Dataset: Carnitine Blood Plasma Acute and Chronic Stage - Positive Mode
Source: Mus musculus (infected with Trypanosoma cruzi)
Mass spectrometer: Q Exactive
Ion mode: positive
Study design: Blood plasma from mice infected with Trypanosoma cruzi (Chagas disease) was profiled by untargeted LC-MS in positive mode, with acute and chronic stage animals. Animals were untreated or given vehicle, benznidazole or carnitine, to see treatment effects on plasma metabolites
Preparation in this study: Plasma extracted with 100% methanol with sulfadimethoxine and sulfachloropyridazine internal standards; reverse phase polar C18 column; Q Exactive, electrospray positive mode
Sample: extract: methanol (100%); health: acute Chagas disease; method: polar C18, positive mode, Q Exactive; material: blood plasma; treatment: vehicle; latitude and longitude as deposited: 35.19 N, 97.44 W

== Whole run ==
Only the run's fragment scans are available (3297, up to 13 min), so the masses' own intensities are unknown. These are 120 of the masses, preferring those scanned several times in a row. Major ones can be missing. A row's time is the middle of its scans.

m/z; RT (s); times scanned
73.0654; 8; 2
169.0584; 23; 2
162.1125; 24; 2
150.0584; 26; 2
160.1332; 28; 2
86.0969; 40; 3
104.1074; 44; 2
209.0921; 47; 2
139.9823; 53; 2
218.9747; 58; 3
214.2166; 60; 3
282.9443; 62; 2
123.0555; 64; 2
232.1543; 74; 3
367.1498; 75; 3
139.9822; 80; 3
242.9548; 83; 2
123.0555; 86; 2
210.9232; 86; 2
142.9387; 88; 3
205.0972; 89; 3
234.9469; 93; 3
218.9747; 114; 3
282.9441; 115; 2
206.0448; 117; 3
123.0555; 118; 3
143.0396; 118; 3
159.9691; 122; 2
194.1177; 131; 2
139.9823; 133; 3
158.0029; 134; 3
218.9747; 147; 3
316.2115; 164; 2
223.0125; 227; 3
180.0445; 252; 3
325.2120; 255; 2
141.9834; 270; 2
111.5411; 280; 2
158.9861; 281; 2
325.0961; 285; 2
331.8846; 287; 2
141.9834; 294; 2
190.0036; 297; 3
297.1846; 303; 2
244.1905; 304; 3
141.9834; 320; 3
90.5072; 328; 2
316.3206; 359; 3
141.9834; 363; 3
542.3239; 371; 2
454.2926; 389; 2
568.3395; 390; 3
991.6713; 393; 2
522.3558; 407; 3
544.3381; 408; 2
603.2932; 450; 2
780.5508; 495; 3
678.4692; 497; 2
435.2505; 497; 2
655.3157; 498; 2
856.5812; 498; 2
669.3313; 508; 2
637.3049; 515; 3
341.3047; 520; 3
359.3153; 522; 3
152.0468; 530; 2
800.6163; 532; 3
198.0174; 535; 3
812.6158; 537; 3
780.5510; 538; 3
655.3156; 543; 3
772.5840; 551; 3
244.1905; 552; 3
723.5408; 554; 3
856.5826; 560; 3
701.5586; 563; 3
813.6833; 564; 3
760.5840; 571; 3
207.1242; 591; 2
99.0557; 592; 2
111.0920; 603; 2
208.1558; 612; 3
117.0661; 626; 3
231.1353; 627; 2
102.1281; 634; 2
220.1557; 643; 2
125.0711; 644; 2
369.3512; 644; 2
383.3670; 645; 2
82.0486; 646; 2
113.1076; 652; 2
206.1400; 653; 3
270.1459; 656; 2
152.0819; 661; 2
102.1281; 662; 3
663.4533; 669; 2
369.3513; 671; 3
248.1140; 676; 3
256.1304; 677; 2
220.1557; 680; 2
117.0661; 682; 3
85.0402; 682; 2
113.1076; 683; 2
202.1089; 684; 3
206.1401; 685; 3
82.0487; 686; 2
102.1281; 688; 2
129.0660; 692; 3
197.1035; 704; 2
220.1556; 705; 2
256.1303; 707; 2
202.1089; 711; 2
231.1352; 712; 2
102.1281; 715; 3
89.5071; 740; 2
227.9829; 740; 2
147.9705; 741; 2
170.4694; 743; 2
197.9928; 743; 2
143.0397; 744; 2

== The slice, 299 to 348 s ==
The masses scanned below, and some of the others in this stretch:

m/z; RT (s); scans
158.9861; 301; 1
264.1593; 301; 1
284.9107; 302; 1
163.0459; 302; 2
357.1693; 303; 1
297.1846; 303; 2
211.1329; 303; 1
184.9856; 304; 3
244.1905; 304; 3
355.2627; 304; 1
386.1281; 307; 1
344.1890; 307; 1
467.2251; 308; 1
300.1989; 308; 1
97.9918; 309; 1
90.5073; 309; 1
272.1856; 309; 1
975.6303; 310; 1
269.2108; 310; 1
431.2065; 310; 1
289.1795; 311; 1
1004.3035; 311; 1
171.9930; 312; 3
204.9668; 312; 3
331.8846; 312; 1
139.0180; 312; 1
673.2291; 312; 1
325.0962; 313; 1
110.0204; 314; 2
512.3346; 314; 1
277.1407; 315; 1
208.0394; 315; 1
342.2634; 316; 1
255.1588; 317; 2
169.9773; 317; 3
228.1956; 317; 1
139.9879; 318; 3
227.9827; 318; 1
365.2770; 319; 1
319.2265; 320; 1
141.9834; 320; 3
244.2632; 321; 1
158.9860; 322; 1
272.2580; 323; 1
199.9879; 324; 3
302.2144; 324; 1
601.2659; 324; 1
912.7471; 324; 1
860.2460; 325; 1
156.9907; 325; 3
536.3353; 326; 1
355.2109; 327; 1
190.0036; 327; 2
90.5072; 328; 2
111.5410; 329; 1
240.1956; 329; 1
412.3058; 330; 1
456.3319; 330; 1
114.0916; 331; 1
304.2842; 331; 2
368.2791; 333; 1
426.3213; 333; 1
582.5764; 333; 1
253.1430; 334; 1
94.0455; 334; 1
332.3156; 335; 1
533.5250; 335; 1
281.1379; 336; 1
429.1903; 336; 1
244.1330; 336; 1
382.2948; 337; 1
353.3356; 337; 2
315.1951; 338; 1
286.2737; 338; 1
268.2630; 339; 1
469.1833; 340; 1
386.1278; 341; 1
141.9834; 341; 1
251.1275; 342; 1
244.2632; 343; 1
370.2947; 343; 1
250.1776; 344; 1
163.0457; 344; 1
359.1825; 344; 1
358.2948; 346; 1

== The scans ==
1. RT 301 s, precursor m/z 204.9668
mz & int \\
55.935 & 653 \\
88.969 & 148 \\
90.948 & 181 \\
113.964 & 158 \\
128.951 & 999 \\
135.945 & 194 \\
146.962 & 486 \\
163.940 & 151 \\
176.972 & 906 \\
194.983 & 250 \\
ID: Likely inorganic or metal-containing ion. (p = 0.80)

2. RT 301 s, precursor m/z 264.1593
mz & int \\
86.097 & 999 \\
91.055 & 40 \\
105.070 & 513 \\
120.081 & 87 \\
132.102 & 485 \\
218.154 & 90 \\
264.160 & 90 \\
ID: Likely formula C15H21NO3 ([M+H]+, ion C15H22NO3+). (p = 0.99).
Peaks: 264.160 C15H22NO3+ (precursor) | 218.154 C14H20NO+ (CH2O2 lost) | 132.102 C6H14NO2+ | 120.081 C8H10N+ | 105.070 C8H9+ | 86.097 C5H12N+

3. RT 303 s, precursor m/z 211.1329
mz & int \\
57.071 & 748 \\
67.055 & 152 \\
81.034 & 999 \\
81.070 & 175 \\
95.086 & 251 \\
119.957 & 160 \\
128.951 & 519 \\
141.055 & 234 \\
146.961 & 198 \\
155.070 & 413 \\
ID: Likely formula C12H18O3 ([M+H]+, ion C12H19O3+). (p = 0.97).
Peaks: 155.070 C8H11O3+ (C4H8 lost) | 141.055 C7H9O3+ (C5H10 lost) | 95.086 C7H11+ | 81.070 C6H9+ | 81.034 C5H5O+ | 67.055 C5H7+ | 57.071 C4H9+

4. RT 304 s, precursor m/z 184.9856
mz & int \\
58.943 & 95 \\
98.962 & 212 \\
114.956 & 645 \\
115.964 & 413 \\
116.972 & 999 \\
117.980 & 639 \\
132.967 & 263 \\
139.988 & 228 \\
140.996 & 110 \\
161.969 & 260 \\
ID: Likely inorganic or metal-containing ion. (p = 0.80)

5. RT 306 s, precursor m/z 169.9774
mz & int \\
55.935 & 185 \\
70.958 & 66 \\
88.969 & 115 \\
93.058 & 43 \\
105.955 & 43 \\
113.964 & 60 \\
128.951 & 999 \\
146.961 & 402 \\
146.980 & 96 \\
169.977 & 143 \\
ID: Likely inorganic or metal-containing ion. (p = 0.80)

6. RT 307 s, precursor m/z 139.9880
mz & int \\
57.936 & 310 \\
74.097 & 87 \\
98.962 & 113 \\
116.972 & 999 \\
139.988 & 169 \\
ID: Likely inorganic or metal-containing ion. A better scan would help confirm this. (p = 0.78)

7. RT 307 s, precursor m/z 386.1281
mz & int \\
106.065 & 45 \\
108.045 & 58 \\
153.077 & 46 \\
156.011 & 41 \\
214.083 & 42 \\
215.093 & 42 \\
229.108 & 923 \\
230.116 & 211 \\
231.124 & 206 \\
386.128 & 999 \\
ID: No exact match. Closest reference: Sulfapyrazole, Cc1cc(NS(=O)(=O)c2ccc(N)cc2)n(-c2ccccc2)n1 ([M+H]+ 329.1067), shifted by +57.0215 (+C2H3NO). Ion C18H20N5O3S+, neutral C18H19N5O3S. Treat the relationship as a lead only.
Peaks: 386.128 C18H20N5O3S+ (precursor) | 231.124 C12H15N4O+ | 230.116 C12H14N4O+• | 229.108 C12H13N4O+ | 215.093 C11H11N4O+ | 156.011 C6H6NO2S+ | 108.045 C6H6NO+ | 106.065 C7H8N+

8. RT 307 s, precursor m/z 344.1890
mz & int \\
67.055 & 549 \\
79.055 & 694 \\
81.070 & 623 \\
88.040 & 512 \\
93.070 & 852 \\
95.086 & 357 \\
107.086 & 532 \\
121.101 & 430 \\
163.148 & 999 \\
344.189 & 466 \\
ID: Likely formula C17H29NO4S ([M+H]+, ion C17H30NO4S+). (p = 0.72).
Peaks: 344.189 C17H30NO4S+ (precursor) | 163.148 C12H19+ | 121.101 C9H13+ | 107.086 C8H11+ | 95.086 C7H11+ | 93.070 C7H9+ | 88.040 C3H6NO2+ | 81.070 C6H9+ | 79.055 C6H7+ | 67.055 C5H7+

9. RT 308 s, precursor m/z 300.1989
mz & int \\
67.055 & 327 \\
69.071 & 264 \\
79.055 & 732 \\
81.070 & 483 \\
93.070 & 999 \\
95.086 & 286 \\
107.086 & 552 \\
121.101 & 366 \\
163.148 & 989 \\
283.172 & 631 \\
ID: The ion is C16H30NO2S+. (p = 0.93).
Peaks: 283.172 C16H27O2S+ (NH3 lost) | 163.148 C12H19+ | 121.101 C9H13+ | 107.086 C8H11+ | 95.086 C7H11+ | 93.070 C7H9+ | 81.070 C6H9+ | 79.055 C6H7+ | 69.071 C5H9+ | 67.055 C5H7+

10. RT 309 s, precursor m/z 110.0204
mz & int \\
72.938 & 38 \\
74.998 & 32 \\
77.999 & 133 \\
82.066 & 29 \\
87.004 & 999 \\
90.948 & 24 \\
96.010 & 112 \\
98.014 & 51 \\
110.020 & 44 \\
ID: Likely inorganic or metal-containing ion. A better scan would help confirm this. (p = 0.90)

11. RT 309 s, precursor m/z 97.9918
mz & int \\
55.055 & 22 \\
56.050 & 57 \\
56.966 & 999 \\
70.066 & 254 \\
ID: Likely inorganic or metal-containing ion. (p = 0.80)

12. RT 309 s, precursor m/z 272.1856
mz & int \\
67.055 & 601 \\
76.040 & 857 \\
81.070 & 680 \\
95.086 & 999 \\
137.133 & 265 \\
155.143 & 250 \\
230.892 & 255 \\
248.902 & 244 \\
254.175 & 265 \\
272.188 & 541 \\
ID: A weak lead: FA 12:1;O amide of glycine, C14H25NO4, [M+H]+. (p = 0.64).
Peaks: 272.188 C14H26NO4+ (precursor) | 254.175 C14H24NO3+ (H2O lost) | 155.143 C10H19O+ | 137.133 C10H17+ | 95.086 C7H11+ | 81.070 C6H9+ | 76.040 C2H6NO2+ | 67.055 C5H7+

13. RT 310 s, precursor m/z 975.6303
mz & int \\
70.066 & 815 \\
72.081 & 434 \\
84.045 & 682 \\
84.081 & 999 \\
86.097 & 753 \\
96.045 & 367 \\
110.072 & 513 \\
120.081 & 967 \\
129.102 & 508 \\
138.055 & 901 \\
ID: Fragments with one fitting formula: 129.102 C6H13N2O+, 120.081 C8H10N+, 110.072 C5H8N3+, 96.045 C5H6NO+, 86.097 C5H12N+, 84.081 C5H10N+, 84.045 C4H6NO+, 72.081 C4H10N+, 70.066 C4H8N+. Commonly read as 120.081 (phenylalanine immonium), 110.072 (histidine immonium), 86.097 (leucine or isoleucine immonium), though other structures fit. No confident formula. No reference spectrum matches.

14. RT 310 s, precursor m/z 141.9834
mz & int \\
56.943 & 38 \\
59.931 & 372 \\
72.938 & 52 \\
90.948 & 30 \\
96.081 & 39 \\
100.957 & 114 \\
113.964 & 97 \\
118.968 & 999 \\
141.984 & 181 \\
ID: Likely inorganic or metal-containing ion. (p = 0.80)

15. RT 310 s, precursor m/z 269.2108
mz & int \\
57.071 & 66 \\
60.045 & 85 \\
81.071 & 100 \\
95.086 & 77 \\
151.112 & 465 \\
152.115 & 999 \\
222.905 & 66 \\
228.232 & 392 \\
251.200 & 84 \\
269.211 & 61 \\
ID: Tentative composition C16H29O3+. A better scan would help confirm this. Some main peaks are unassigned, so the spectrum may be mixed.

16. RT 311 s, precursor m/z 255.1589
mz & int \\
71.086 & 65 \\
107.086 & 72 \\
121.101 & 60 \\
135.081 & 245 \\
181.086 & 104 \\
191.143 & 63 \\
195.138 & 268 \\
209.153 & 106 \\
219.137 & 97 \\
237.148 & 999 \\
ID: Level 3: related to the [M+H-H2O]+ ion of 2-(6-hydroxy-6-methyloctyl)-2H-furan-5-one, CCC(C)(O)CCCCCC1C=CC(=O)O1, with +CH2O2 (+46.0055 Da). That gives C14H23O4+. The scaffold is a hypothesis.
Peaks: 237.148 C14H21O3+ (H2O lost) | 209.153 C13H21O2+ (CH2O2 lost) | 195.138 C12H19O2+ (C2H4O2 lost) | 191.143 C13H19O+ (CH2O2 + H2O lost) | 181.086 C10H13O3+ (C4H10O lost) | 135.081 C9H11O+ | 121.101 C9H13+ | 107.086 C8H11+ | 71.086 C5H11+

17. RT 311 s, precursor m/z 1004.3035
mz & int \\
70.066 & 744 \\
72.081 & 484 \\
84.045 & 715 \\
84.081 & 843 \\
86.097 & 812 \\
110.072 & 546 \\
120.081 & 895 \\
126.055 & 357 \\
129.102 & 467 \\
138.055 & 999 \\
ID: Tentative composition C46H54NO24+. (p = 0.52).
Peaks: 138.055 C7H8NO2+ | 126.055 C6H8NO2+ | 120.081 C8H10N+ | 86.097 C5H12N+ | 84.081 C5H10N+ | 84.045 C4H6NO+ | 72.081 C4H10N+ | 70.066 C4H8N+

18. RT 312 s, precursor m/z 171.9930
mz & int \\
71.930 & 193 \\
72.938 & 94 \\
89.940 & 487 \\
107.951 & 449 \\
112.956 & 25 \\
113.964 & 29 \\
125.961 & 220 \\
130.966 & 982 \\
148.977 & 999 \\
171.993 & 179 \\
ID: Likely inorganic or metal-containing ion. (p = 0.80)

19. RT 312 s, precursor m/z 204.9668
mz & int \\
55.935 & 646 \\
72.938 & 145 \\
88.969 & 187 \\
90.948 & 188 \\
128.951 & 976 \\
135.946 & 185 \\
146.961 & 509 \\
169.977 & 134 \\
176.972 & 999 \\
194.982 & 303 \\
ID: Likely inorganic or metal-containing ion. (p = 0.80)

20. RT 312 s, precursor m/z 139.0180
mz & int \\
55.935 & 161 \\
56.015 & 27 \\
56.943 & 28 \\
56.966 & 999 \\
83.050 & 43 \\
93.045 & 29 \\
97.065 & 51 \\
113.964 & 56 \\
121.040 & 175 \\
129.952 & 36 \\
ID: Likely calcium adduct ion: CaC4H7N2O+. A better scan would help confirm this. (p = 0.90)

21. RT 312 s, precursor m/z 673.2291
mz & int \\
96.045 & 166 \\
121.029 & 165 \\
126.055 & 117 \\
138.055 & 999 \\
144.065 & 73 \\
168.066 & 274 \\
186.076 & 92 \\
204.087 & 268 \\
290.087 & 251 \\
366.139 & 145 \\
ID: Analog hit: 6'-SLN | CC(=O)NC1C(O)OC(CO)C(OC2OC(COC3(C(=O)O)CC(O)C(NC(C)=O)C(C(O)C(O)CO)O3)C(O)C(O)C2O)C1O | [M+H-H2O]+ | delta +15.9949 | +O. That gives C25H41N2O19+. Probably an extra oxygen (hydroxylated or oxidized form); the site is not known.
Peaks: 366.139 C14H24NO10+ | 204.087 C8H14NO5+ | 186.076 C8H12NO4+ | 168.066 C8H10NO3+ | 144.065 C6H10NO3+ | 138.055 C7H8NO2+ | 126.055 C6H8NO2+ | 121.029 C7H5O2+ | 96.045 C5H6NO+

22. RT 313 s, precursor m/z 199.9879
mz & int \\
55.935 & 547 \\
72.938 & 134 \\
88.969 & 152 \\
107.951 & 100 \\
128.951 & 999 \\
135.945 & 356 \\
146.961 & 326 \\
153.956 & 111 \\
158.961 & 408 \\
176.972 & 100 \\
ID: Likely inorganic or metal-containing ion. (p = 0.80)

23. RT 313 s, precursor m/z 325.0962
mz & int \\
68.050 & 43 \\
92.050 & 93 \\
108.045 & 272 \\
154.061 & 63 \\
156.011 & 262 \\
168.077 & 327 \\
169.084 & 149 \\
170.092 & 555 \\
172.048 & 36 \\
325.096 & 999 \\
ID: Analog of Sulfametomidine (COc1cc(NS(=O)(=O)c2ccc(N)cc2)nc(C)n1); mass difference +30.0106, +CH2O. So [M+H]+ of C13H16N4O4S. Treat the relationship as a lead only.
Peaks: 325.096 C13H17N4O4S+ (precursor) | 170.092 C7H12N3O2+ | 169.084 C7H11N3O2+• | 168.077 C7H10N3O2+ | 156.011 C6H6NO2S+ | 108.045 C6H6NO+ | 92.050 C6H6N+ | 68.050 C4H6N+

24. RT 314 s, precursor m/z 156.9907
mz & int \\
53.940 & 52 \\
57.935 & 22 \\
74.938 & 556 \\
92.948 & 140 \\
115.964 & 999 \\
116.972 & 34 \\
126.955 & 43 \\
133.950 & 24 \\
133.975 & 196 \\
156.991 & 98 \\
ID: Likely inorganic or metal-containing ion. (p = 0.80)

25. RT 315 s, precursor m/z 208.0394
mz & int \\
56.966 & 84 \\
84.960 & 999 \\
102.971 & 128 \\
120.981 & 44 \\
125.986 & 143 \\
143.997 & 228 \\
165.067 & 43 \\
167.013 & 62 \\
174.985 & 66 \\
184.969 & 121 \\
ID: Likely calcium adduct ion: CaC7H10N3O2+. (p = 0.66)

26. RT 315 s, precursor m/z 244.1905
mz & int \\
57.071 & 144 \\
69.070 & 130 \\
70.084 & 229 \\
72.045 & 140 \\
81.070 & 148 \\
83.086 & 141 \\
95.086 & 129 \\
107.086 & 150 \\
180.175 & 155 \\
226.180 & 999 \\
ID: Likely formula C13H25NO3 ([M+H]+, ion C13H26NO3+).

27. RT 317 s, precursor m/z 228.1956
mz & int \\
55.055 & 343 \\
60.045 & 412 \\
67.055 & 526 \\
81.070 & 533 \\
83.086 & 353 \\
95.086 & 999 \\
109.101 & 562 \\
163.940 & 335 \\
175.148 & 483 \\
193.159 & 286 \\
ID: The ion is C13H26NO2+. (p = 0.99).
Peaks: 193.159 C13H21O+ (H2O + NH3 lost) | 175.148 C13H19+ (2 H2O + NH3 lost) | 109.101 C8H13+ | 95.086 C7H11+ | 83.086 C6H11+ | 81.070 C6H9+ | 67.055 C5H7+ | 60.045 C2H6NO+ | 55.055 C4H7+

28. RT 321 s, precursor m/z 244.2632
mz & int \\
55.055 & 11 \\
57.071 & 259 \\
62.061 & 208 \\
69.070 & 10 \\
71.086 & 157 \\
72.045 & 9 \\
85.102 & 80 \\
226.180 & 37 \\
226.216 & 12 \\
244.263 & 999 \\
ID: The ion is C15H34NO+. (p = 1.00).
Peaks: 244.263 C15H34NO+ (precursor) | 85.102 C6H13+ | 71.086 C5H11+ | 62.061 C2H8NO+ | 57.071 C4H9+ | 55.055 C4H7+

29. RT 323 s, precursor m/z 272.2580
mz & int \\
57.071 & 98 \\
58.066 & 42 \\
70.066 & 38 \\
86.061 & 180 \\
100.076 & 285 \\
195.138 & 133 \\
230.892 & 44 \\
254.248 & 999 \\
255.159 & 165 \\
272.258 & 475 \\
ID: Likely formula C16H33NO2 ([M+H]+, ion C16H34NO2+). (p = 0.77).
Peaks: 272.258 C16H34NO2+ (precursor) | 254.248 C16H32NO+ (H2O lost) | 100.076 C5H10NO+ | 86.061 C4H8NO+ | 58.066 C3H8N+ | 57.071 C4H9+
Chance of each structure for C16H33NO2 [M+H]+: CCCCCCCCCCCCN1CCOC(O)C1 (in silico), p=11% | not listed, p=89%

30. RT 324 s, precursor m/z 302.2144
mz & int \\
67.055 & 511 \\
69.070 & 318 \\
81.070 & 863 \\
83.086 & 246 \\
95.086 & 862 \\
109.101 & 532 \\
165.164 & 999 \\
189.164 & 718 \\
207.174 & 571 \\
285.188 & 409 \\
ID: Tentative composition C16H32NO2S+. (p = 0.81).
Peaks: 285.188 C16H29O2S+ (NH3 lost) | 207.174 C14H23O+ | 189.164 C14H21+ | 165.164 C12H21+ | 109.101 C8H13+ | 95.086 C7H11+ | 83.086 C6H11+ | 81.070 C6H9+ | 69.070 C5H9+ | 67.055 C5H7+

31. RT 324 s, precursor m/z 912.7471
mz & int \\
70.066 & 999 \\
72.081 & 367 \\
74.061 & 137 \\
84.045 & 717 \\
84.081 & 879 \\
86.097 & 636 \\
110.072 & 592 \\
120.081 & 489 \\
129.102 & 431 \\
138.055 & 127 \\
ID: Fragments with one fitting formula: 138.055 C7H8NO2+, 120.081 C8H10N+, 110.072 C5H8N3+, 86.097 C5H12N+, 84.081 C5H10N+, 84.045 C4H6NO+, 74.061 C3H8NO+, 72.081 C4H10N+, 70.066 C4H8N+. Commonly read as 120.081 (phenylalanine immonium), 110.072 (histidine immonium), 84.081 (lysine or pipecolate immonium), though other structures fit. No confident formula. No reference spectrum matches.

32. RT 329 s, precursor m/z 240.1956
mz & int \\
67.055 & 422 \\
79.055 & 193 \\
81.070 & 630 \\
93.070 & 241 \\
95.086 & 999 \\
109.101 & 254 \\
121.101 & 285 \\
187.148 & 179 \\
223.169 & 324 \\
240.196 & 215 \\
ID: The ion is C14H26NO2+. (p = 0.99).
Peaks: 240.196 C14H26NO2+ (precursor) | 223.169 C14H23O2+ (NH3 lost) | 187.148 C14H19+ (2 H2O + NH3 lost) | 121.101 C9H13+ | 109.101 C8H13+ | 95.086 C7H11+ | 93.070 C7H9+ | 81.070 C6H9+ | 79.055 C6H7+ | 67.055 C5H7+

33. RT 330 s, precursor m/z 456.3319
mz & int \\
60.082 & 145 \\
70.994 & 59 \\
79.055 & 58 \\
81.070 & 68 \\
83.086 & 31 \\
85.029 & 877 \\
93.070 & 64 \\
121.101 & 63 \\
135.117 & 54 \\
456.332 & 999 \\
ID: Lipid: CAR 18:2;O2 (C25H45NO6, [M+H]+).
Peaks: 456.332 C25H46NO6+ (precursor) | 135.117 C10H15+ | 121.101 C9H13+ | 93.070 C7H9+ | 85.029 C4H5O2+ | 81.070 C6H9+ | 79.055 C6H7+ | 60.082 C3H10N+

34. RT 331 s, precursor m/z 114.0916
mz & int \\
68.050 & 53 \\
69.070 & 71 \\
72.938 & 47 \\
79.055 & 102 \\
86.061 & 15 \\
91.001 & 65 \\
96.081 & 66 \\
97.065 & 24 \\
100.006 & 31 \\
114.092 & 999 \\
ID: The ion is C6H12NO+. (p = 1.00).
Peaks: 114.092 C6H12NO+ (precursor) | 97.065 C6H9O+ (NH3 lost) | 96.081 C6H10N+ (H2O lost) | 86.061 C4H8NO+ (C2H4 lost) | 79.055 C6H7+ (H2O + NH3 lost) | 69.070 C5H9+ (CH3NO lost) | 68.050 C4H6N+ (C2H6O lost)

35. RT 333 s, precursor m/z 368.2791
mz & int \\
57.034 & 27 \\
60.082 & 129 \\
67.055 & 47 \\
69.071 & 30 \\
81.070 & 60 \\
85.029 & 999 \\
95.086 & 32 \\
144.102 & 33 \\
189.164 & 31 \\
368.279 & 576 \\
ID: Level 3: CAR 14:2 | C21H37NO4 | [M+H]+.
Peaks: 368.279 C21H38NO4+ (precursor) | 85.029 C4H5O2+ | 81.070 C6H9+ | 67.055 C5H7+ | 60.082 C3H10N+

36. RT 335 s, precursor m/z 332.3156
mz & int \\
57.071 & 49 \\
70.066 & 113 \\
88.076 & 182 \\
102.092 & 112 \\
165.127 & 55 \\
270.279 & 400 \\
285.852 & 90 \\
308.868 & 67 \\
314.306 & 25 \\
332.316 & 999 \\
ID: The ion is C19H42NO3+. (p = 0.99). Likely class: Organonitrogen compounds.
Peaks: 332.316 C19H42NO3+ (precursor) | 314.306 C19H40NO2+ (H2O lost) | 270.279 C17H36NO+ (C2H6O2 lost) | 165.127 C11H17O+ | 102.092 C5H12NO+ | 88.076 C4H10NO+ | 70.066 C4H8N+ | 57.071 C4H9+

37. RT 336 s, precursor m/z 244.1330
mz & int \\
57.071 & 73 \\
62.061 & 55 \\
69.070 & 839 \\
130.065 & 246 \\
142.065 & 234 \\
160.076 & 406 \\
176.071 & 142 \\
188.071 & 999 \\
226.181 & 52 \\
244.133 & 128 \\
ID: The ion is C15H18NO2+. (p = 1.00). Likely class: Indoles and derivatives.
Peaks: 244.133 C15H18NO2+ (precursor) | 188.071 C11H10NO2+ (C4H8 lost) | 176.071 C10H10NO2+ (C5H8 lost) | 160.076 C10H10NO+ (C5H8O lost) | 142.065 C10H8N+ | 130.065 C9H8N+ | 69.070 C5H9+ | 62.061 C2H8NO+ | 57.071 C4H9+

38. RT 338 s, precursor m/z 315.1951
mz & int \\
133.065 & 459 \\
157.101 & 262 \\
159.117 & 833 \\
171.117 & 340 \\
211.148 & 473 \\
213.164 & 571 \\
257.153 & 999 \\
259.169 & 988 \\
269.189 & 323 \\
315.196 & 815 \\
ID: The ion is C20H27O3+. (p = 1.00).
Peaks: 315.196 C20H27O3+ (precursor) | 259.169 C17H23O2+ (C3H4O lost) | 257.153 C17H21O2+ (C3H6O lost) | 213.164 C16H21+ | 211.148 C16H19+ | 171.117 C13H15+ | 159.117 C12H15+ | 157.101 C12H13+ | 133.065 C9H9O+

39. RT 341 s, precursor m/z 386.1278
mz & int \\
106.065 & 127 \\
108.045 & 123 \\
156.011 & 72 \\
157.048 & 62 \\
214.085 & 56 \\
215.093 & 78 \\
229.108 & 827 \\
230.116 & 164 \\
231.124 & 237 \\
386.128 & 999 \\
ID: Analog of Sulfapyrazole (Cc1cc(NS(=O)(=O)c2ccc(N)cc2)n(-c2ccccc2)n1); mass difference +57.0215, +C2H3NO. Ion C18H20N5O3S+, neutral C18H19N5O3S. The scaffold is a hypothesis.
Peaks: 386.128 C18H20N5O3S+ (precursor) | 231.124 C12H15N4O+ | 230.116 C12H14N4O+• | 229.108 C12H13N4O+ | 215.093 C11H11N4O+ | 156.011 C6H6NO2S+ | 108.045 C6H6NO+ | 106.065 C7H8N+

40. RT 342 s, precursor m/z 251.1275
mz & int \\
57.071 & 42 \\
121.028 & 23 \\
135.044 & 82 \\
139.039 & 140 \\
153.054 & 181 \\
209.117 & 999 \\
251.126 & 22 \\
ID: Likely formula C14H18O4 ([M+H]+, ion C14H19O4+). (p = 0.78).
Peaks: 251.126 C14H19O4+ (precursor) | 209.117 C12H17O3+ (C2H2O lost) | 153.054 C8H9O3+ (C6H10O lost) | 139.039 C7H7O3+ | 135.044 C8H7O2+ | 57.071 C4H9+

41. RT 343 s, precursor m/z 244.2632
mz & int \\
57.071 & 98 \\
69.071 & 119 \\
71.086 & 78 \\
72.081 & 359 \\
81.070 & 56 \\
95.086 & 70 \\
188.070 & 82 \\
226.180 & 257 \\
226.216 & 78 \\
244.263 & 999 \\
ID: The ion is C15H34NO+. (p = 0.97).
Peaks: 244.263 C15H34NO+ (precursor) | 95.086 C7H11+ | 81.070 C6H9+ | 72.081 C4H10N+ | 71.086 C5H11+ | 69.071 C5H9+ | 57.071 C4H9+

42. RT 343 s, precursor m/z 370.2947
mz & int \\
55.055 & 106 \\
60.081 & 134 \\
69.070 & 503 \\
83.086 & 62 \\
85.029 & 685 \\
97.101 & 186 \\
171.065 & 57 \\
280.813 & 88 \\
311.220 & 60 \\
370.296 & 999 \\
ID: The ion is C21H40NO4+. (p = 1.00). Likely class: Fatty Acyls.
Peaks: 370.296 C21H40NO4+ (precursor) | 171.065 C8H11O4+ | 97.101 C7H13+ | 85.029 C4H5O2+ | 83.086 C6H11+ | 69.070 C5H9+ | 60.081 C3H10N+ | 55.055 C4H7+

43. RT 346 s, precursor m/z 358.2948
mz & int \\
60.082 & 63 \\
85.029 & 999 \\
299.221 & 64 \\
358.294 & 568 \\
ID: Level 3: CAR 13:0 | C20H39NO4 | [M+H]+. The spectrum gives chain length, not branching or attachment site.
Peaks: 358.294 C20H40NO4+ (precursor) | 85.029 C4H5O2+ | 60.082 C3H10N+

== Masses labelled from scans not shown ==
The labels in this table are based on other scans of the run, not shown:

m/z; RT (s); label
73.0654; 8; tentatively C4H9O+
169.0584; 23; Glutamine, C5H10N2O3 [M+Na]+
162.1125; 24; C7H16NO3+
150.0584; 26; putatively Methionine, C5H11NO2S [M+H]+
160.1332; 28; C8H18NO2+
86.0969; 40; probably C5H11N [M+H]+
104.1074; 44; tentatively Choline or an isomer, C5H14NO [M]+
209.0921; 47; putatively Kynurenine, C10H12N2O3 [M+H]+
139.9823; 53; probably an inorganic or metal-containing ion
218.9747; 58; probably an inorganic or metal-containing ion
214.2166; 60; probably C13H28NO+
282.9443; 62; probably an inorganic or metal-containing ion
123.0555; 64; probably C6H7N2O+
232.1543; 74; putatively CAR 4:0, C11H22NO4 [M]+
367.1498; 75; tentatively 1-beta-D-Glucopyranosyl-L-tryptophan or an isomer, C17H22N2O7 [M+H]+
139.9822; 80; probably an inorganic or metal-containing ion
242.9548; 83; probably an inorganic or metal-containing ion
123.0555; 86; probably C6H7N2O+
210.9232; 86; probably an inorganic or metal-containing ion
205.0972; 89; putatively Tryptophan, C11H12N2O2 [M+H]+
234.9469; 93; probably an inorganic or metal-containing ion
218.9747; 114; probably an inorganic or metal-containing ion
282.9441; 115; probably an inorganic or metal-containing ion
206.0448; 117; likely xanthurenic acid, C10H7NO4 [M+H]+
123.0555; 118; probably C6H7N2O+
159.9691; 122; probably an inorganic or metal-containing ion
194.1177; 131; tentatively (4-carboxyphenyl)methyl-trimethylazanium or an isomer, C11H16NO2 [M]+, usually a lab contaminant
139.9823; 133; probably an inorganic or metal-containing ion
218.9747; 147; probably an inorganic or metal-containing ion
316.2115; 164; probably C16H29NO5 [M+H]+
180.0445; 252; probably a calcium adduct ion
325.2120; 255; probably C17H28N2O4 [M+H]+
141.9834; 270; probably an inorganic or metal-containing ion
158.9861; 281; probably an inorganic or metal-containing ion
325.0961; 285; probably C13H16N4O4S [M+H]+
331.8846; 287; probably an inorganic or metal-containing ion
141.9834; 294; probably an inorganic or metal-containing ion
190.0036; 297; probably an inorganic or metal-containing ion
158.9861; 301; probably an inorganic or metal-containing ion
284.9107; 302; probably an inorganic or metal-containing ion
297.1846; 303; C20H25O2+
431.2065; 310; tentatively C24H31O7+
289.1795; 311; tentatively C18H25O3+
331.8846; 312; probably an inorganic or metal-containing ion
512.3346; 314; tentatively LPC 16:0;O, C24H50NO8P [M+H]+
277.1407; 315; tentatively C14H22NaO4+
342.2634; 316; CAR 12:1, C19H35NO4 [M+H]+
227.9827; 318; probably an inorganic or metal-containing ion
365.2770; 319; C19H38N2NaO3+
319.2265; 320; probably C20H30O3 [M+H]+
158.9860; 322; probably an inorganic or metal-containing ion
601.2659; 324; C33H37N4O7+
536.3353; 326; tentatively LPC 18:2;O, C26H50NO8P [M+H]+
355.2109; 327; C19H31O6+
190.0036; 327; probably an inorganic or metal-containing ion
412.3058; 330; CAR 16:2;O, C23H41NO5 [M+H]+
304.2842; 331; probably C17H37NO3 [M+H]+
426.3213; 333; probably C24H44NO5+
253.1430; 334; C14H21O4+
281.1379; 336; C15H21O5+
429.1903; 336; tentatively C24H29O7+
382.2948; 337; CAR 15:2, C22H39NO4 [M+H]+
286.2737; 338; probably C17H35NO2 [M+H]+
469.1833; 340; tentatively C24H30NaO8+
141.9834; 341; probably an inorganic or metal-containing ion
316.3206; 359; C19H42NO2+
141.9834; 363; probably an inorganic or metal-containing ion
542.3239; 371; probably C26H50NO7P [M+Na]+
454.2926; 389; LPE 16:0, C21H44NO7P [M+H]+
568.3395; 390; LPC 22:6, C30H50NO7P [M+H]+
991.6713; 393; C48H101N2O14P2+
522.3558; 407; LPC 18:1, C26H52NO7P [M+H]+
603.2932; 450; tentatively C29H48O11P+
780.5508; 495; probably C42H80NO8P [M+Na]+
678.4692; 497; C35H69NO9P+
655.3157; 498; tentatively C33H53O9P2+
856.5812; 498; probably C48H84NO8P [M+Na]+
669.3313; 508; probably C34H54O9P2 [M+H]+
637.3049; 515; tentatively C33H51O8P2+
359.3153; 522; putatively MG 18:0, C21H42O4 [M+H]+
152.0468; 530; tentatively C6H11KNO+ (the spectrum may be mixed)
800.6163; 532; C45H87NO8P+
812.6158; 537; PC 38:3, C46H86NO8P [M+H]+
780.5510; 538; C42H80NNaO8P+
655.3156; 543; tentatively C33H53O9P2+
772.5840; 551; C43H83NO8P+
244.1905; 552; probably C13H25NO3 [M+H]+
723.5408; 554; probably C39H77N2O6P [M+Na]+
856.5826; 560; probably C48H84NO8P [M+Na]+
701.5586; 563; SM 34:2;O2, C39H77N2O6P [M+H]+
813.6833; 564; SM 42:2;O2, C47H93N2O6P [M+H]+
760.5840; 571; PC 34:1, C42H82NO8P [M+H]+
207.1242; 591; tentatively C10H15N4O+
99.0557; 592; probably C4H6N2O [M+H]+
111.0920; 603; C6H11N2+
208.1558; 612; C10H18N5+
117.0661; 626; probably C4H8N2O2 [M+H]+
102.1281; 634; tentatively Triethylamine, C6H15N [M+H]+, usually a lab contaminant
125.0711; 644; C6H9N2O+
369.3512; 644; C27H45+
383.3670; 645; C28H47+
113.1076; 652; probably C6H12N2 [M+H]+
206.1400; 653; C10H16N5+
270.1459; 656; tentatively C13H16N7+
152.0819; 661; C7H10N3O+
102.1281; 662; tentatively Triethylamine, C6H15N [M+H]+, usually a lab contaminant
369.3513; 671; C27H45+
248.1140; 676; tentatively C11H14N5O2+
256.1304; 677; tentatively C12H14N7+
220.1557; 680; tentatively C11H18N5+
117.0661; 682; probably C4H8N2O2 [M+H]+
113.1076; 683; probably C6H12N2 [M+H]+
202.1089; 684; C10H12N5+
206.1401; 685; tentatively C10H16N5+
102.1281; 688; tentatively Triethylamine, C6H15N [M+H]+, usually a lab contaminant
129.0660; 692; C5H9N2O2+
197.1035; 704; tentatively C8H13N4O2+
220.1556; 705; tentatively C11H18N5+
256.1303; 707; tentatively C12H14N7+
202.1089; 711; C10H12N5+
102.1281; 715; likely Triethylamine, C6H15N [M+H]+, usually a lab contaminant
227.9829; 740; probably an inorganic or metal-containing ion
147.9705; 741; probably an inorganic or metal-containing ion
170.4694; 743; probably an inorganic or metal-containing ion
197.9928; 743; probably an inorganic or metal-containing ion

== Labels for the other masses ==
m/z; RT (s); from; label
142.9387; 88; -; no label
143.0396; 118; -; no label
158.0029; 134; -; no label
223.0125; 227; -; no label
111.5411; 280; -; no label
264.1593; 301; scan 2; probably C15H21NO3 [M+H]+
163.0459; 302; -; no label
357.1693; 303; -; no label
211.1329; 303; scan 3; probably C12H18O3 [M+H]+
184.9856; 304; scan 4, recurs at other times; probably an inorganic or metal-containing ion (perhaps background, or a peak's tail)
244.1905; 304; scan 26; probably C13H25NO3 [M+H]+
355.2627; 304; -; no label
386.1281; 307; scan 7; probably C18H19N5O3S [M+H]+
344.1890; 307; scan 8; probably C17H29NO4S [M+H]+
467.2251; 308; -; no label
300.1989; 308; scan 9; C16H30NO2S+
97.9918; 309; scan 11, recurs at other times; probably an inorganic or metal-containing ion (perhaps background, or a peak's tail)
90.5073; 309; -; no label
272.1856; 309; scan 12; tentatively FA 12:1;O amide of glycine, C14H25NO4 [M+H]+
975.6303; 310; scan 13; no label
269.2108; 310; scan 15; tentatively C16H29O3+ (the spectrum may be mixed)
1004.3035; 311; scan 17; tentatively C46H54NO24+
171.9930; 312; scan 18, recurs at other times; probably an inorganic or metal-containing ion (perhaps background, or a peak's tail)
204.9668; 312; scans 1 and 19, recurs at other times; probably an inorganic or metal-containing ion (perhaps background, or a peak's tail)
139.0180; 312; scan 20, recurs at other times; probably a calcium adduct ion (perhaps background, or a peak's tail)
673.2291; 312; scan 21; C25H41N2O19+
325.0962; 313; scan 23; probably C13H16N4O4S [M+H]+
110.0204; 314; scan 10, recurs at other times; probably an inorganic or metal-containing ion (perhaps background, or a peak's tail)
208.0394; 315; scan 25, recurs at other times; probably a calcium adduct ion (perhaps background, or a peak's tail)
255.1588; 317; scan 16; C14H23O4+
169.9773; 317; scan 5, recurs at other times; probably an inorganic or metal-containing ion (perhaps background, or a peak's tail)
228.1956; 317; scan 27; C13H26NO2+
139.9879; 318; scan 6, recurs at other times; probably an inorganic or metal-containing ion (perhaps background, or a peak's tail)
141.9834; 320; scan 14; probably an inorganic or metal-containing ion
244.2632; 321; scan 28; C15H34NO+
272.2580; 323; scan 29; probably C16H33NO2 [M+H]+
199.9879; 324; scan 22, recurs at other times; probably an inorganic or metal-containing ion (perhaps background, or a peak's tail)
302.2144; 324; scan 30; tentatively C16H32NO2S+
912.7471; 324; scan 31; no label
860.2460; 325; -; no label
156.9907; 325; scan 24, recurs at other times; probably an inorganic or metal-containing ion (perhaps background, or a peak's tail)
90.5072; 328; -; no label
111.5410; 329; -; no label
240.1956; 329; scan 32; C14H26NO2+
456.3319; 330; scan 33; CAR 18:2;O2, C25H45NO6 [M+H]+
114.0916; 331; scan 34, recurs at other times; C6H12NO+ (perhaps background, or a peak's tail)
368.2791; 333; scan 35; CAR 14:2, C21H37NO4 [M+H]+
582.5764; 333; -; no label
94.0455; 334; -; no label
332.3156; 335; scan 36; C19H42NO3+
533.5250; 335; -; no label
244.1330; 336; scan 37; C15H18NO2+
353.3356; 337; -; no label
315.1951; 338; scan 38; C20H27O3+
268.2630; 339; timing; probably [M+H-H2O]+ of the molecule that gives 286.2737 (C17H35NO2)
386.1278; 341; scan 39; C18H20N5O3S+
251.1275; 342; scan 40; probably C14H18O4 [M+H]+
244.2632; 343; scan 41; C15H34NO+
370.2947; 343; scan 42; C21H40NO4+
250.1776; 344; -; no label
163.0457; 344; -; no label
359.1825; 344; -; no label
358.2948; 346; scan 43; CAR 13:0, C20H39NO4 [M+H]+
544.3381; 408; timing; probably [M+Na]+ of the molecule that gives 522.3558 (LPC 18:1)
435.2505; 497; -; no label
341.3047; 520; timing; probably [M+H-H2O]+ of the molecule that gives 359.3153 (putatively MG 18:0)
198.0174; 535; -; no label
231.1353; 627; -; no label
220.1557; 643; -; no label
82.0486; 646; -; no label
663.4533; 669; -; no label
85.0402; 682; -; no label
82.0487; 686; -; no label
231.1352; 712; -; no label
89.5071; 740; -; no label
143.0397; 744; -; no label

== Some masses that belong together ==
- At 338 s, 2 masses probably come from one molecule, C17H35NO2: 286.2737 [M+H]+ and 268.2630 [M+H-H2O]+.
- At 407 s, 2 masses probably come from one molecule, LPC 18:1 (C26H52NO7P): 522.3558 [M+H]+ and 544.3381 [M+Na]+.
- At 522 s, 2 masses probably come from one molecule, putatively MG 18:0 (C21H42O4): 359.3153 [M+H]+ and 341.3047 [M+H-H2O]+.